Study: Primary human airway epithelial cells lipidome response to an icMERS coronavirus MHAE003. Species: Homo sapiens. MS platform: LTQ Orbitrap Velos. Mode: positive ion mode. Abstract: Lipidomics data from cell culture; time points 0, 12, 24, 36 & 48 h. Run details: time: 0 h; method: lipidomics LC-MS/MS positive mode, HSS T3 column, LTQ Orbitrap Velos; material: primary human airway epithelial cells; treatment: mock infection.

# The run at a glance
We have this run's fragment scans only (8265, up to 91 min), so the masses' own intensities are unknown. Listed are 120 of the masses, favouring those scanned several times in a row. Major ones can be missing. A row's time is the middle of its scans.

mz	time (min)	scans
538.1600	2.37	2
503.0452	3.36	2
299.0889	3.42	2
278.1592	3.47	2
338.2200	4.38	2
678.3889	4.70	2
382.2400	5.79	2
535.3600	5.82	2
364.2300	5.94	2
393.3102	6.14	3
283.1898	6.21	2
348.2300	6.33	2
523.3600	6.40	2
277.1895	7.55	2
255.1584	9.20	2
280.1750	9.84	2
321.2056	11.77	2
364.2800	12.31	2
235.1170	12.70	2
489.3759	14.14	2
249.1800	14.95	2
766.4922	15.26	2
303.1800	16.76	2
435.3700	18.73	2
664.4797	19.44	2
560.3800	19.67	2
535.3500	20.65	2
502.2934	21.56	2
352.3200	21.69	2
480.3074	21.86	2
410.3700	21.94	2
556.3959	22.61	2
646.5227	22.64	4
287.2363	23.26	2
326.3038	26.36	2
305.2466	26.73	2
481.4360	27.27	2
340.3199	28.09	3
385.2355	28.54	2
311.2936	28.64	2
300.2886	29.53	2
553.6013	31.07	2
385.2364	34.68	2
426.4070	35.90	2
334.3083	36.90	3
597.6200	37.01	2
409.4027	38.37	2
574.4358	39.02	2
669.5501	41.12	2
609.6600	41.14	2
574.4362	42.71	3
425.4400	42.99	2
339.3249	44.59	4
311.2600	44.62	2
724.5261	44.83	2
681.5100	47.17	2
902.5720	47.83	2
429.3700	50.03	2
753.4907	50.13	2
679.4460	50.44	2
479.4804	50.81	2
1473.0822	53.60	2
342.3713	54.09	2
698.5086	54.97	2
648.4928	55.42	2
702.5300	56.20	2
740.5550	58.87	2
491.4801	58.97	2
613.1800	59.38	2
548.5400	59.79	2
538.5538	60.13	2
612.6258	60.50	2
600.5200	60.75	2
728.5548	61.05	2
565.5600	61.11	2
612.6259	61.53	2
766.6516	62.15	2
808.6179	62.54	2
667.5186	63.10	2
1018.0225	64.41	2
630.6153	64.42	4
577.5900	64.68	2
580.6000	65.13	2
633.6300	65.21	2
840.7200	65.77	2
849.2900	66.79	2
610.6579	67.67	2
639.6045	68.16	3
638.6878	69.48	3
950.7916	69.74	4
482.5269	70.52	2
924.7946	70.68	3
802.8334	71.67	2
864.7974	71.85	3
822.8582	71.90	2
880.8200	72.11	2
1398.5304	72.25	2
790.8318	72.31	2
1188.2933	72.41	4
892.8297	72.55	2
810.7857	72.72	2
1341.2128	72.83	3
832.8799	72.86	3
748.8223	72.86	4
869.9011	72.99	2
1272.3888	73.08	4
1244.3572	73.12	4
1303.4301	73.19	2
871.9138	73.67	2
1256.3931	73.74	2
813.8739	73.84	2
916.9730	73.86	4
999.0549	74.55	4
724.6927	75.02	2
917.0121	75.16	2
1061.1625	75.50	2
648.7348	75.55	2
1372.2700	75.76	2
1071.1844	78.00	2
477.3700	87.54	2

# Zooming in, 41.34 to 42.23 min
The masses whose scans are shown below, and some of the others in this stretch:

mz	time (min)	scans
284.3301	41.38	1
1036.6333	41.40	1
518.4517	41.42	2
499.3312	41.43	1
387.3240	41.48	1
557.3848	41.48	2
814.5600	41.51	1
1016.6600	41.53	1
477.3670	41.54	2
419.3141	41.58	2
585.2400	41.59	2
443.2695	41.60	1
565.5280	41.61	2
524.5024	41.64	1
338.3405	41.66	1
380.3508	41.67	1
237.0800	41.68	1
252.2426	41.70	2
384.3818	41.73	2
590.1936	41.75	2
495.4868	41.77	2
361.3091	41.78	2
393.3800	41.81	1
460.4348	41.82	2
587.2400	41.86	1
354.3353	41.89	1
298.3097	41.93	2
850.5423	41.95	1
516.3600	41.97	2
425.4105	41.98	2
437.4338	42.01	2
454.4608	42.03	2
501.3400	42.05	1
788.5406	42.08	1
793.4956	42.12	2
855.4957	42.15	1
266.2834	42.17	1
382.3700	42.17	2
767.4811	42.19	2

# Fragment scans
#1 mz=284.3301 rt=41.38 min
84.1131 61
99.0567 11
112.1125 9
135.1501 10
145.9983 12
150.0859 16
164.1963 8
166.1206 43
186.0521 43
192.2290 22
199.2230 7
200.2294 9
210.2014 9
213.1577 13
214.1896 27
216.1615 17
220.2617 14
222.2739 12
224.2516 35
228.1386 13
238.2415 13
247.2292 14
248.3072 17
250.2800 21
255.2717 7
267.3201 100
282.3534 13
Ion formula probably C19H42N+. Much of the strong signal is not assigned to this ion.

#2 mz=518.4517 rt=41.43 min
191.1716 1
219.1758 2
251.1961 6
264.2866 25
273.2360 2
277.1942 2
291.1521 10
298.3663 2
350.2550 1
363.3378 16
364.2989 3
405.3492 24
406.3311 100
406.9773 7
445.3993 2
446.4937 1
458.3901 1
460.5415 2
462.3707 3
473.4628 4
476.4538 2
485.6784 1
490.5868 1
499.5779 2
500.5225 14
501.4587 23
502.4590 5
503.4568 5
Ranked ion formulas (unconfirmed): C33H60NO3+ 0.10.

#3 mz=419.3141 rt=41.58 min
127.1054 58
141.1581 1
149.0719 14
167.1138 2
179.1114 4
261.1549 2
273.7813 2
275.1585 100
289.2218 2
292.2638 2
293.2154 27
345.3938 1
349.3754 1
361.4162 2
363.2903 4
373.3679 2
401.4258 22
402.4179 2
The ion is C26H43O4+. This scan alone may not settle the call. Much of the strong signal is not assigned to this ion.

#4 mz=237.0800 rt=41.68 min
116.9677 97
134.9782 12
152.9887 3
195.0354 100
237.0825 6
Reads as inorganic or metal-containing ion. Estimated probability 0.93.

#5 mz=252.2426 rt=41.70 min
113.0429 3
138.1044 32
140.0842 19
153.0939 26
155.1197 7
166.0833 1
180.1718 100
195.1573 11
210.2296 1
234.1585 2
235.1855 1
The ion is C15H30N3+. This scan alone may not settle the call. Much of the strong signal is not assigned to this ion.

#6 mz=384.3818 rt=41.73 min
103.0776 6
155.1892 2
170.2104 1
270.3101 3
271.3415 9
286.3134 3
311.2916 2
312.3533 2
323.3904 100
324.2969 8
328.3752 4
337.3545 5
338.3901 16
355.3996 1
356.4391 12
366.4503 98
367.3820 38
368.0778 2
Ion formula probably C24H50NO2+. Much of the strong signal is not assigned to this ion.

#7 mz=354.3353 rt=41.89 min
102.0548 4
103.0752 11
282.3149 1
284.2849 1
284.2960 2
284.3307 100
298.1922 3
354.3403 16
Likely formula C22H43NO2 ([M+H]+, ion C22H44NO2+). Estimated probability 0.73.
Assigned peaks:
103.0752 C5H11O2+
284.3307 C19H42N+ (C3H2O2 lost)

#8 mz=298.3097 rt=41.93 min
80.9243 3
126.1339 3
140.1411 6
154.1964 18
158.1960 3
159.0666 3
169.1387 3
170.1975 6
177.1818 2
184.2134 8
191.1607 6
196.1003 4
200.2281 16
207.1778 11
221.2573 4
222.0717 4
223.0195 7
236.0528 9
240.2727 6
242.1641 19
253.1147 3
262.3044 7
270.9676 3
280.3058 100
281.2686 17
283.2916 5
Ion formula probably C19H40NO+. Much of the strong signal is not assigned to this ion.

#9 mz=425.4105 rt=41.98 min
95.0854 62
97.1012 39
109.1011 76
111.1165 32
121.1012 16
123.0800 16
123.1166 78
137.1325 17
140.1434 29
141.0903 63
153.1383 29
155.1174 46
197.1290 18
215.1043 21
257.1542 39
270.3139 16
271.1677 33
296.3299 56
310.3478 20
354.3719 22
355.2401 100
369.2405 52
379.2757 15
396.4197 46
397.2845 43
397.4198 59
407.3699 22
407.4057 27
By mass alone: 153.1383 C9H17N2+, 140.1434 C9H18N+, 137.1325 C10H17+, 123.1166 C9H15+, 121.1012 C9H13+, 111.1165 C8H15+, 109.1011 C8H13+, 97.1012 C7H13+, 95.0854 C7H11+.

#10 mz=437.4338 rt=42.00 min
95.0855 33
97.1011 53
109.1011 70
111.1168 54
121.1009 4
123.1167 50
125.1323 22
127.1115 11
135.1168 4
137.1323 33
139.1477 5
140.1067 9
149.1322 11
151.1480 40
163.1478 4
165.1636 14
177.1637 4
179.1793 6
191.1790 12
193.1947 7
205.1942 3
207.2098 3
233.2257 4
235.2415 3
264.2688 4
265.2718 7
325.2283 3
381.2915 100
Likely formula C29H56O2 ([M+H]+, ion C29H57O2+). Estimated probability 0.85.
Assigned peaks:
95.0855 C7H11+
97.1011 C7H13+
109.1011 C8H13+
111.1168 C8H15+
123.1167 C9H15+
125.1323 C9H17+
127.1115 C8H15O+
135.1168 C10H15+
137.1323 C10H17+
139.1477 C10H19+
149.1322 C11H17+
151.1480 C11H19+
165.1636 C12H21+
177.1637 C13H21+
179.1793 C13H23+
191.1790 C14H23+
193.1947 C14H25+

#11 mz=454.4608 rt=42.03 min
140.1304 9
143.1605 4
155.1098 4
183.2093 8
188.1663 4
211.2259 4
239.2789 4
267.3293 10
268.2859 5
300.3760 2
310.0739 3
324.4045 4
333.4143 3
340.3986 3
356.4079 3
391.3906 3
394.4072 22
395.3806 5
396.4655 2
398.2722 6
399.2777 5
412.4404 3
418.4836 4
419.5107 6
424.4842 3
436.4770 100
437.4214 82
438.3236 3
Ion formula probably C29H60NO2+.

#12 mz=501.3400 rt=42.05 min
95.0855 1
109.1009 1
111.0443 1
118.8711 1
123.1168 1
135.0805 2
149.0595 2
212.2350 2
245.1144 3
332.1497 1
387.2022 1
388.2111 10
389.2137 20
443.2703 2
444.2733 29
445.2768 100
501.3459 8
Neutral losses: C4H8 to 445.2768. Ranked ion formulas (unconfirmed): C27H49O8+ 0.57. Top candidate: [M+H]+ of C27H48O8. If C27H49O8+: assigned ions: 445.2768 C23H41O8+, 389.2137 C19H33O8+.

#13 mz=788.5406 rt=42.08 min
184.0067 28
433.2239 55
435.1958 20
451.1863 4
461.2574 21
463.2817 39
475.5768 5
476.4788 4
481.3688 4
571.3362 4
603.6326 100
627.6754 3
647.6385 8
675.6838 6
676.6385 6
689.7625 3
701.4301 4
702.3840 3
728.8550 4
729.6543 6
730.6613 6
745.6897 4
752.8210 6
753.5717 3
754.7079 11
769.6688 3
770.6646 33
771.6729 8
Ion formula probably C42H79NO10P+.

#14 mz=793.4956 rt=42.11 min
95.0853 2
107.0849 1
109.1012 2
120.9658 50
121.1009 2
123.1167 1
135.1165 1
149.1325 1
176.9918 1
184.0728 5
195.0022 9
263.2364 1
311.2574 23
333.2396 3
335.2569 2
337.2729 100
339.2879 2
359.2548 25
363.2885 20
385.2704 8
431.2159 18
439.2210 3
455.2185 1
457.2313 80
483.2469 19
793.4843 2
Ion formula probably C42H75NaO10P+.
Assigned peaks:
195.0022 C3H9NaO6P+
311.2574 C19H35O3+
337.2729 C21H37O3+
359.2548 C21H36NaO3+

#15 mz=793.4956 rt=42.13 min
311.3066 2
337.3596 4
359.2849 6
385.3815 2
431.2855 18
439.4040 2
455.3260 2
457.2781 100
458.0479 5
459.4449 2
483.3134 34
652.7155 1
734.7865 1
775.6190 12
Ion formula probably C42H75NaO10P+. Another ion of the same compound would help confirm this.

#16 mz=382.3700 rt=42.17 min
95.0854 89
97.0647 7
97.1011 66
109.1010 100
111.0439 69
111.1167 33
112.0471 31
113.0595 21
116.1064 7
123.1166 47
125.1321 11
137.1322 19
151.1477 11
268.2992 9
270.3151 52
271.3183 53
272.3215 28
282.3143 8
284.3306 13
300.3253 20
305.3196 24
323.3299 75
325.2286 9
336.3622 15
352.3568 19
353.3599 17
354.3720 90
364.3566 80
By mass alone: 151.1477 C11H19+, 137.1322 C10H17+, 125.1321 C9H17+, 123.1166 C9H15+, 111.1167 C8H15+, 109.1010 C8H13+, 97.1011 C7H13+, 95.0854 C7H11+.

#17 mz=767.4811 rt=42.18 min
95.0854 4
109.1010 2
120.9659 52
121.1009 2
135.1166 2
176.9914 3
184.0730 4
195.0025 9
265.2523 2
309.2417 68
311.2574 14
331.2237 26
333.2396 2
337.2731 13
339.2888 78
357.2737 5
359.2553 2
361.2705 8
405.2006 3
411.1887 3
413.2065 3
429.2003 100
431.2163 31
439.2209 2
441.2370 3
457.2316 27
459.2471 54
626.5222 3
Likely formula C40H73O10P ([M+Na]+, ion C40H73NaO10P+). Estimated probability 0.93. Class: Glycerophospholipids.
Assigned peaks:
195.0025 C3H9NaO6P+
309.2417 C19H33O3+
311.2574 C19H35O3+
331.2237 C19H32NaO3+
337.2731 C21H37O3+
339.2888 C21H39O3+
357.2737 C22H38NaO2+
361.2705 C21H38NaO3+

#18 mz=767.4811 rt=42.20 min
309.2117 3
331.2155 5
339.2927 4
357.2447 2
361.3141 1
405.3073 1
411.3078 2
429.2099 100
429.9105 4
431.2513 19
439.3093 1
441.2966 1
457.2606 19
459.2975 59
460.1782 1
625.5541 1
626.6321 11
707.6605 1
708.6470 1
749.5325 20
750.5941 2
The ion is C40H73NaO10P+. This scan alone may not settle the call.

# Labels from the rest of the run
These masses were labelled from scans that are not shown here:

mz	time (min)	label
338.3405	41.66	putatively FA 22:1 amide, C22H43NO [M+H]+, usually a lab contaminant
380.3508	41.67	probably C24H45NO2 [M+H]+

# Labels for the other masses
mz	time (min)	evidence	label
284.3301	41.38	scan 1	tentatively C19H42N+ (the spectrum may be mixed)
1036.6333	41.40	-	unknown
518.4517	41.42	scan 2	unknown
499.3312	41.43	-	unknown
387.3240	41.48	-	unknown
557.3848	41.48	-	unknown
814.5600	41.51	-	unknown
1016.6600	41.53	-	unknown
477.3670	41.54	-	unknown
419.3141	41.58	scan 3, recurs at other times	probably C26H43O4+ (the spectrum may be mixed) (perhaps background, or a peak's tail)
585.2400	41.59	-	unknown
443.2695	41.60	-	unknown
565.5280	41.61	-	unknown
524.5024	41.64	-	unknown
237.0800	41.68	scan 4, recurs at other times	probably an inorganic or metal-containing ion (perhaps background, or a peak's tail)
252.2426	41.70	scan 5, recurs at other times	probably C15H30N3+ (the spectrum may be mixed) (perhaps background, or a peak's tail)
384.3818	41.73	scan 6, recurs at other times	tentatively C24H50NO2+ (the spectrum may be mixed) (perhaps background, or a peak's tail)
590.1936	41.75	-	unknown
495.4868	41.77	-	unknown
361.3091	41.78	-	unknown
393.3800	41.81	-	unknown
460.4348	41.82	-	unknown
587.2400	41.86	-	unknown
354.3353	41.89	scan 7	probably C22H43NO2 [M+H]+
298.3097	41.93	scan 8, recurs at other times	tentatively C19H40NO+ (the spectrum may be mixed) (perhaps background, or a peak's tail)
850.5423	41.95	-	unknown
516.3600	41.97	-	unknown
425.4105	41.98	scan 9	unknown
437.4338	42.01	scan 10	probably C29H56O2 [M+H]+
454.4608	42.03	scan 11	tentatively C29H60NO2+
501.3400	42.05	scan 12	unknown
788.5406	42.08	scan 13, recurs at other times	tentatively C42H79NO10P+ (perhaps background, or a peak's tail)
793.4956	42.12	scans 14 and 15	tentatively C42H75NaO10P+
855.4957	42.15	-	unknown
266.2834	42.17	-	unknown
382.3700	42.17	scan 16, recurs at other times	unknown (perhaps background, or a peak's tail)
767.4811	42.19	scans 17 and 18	probably C40H73O10P [M+Na]+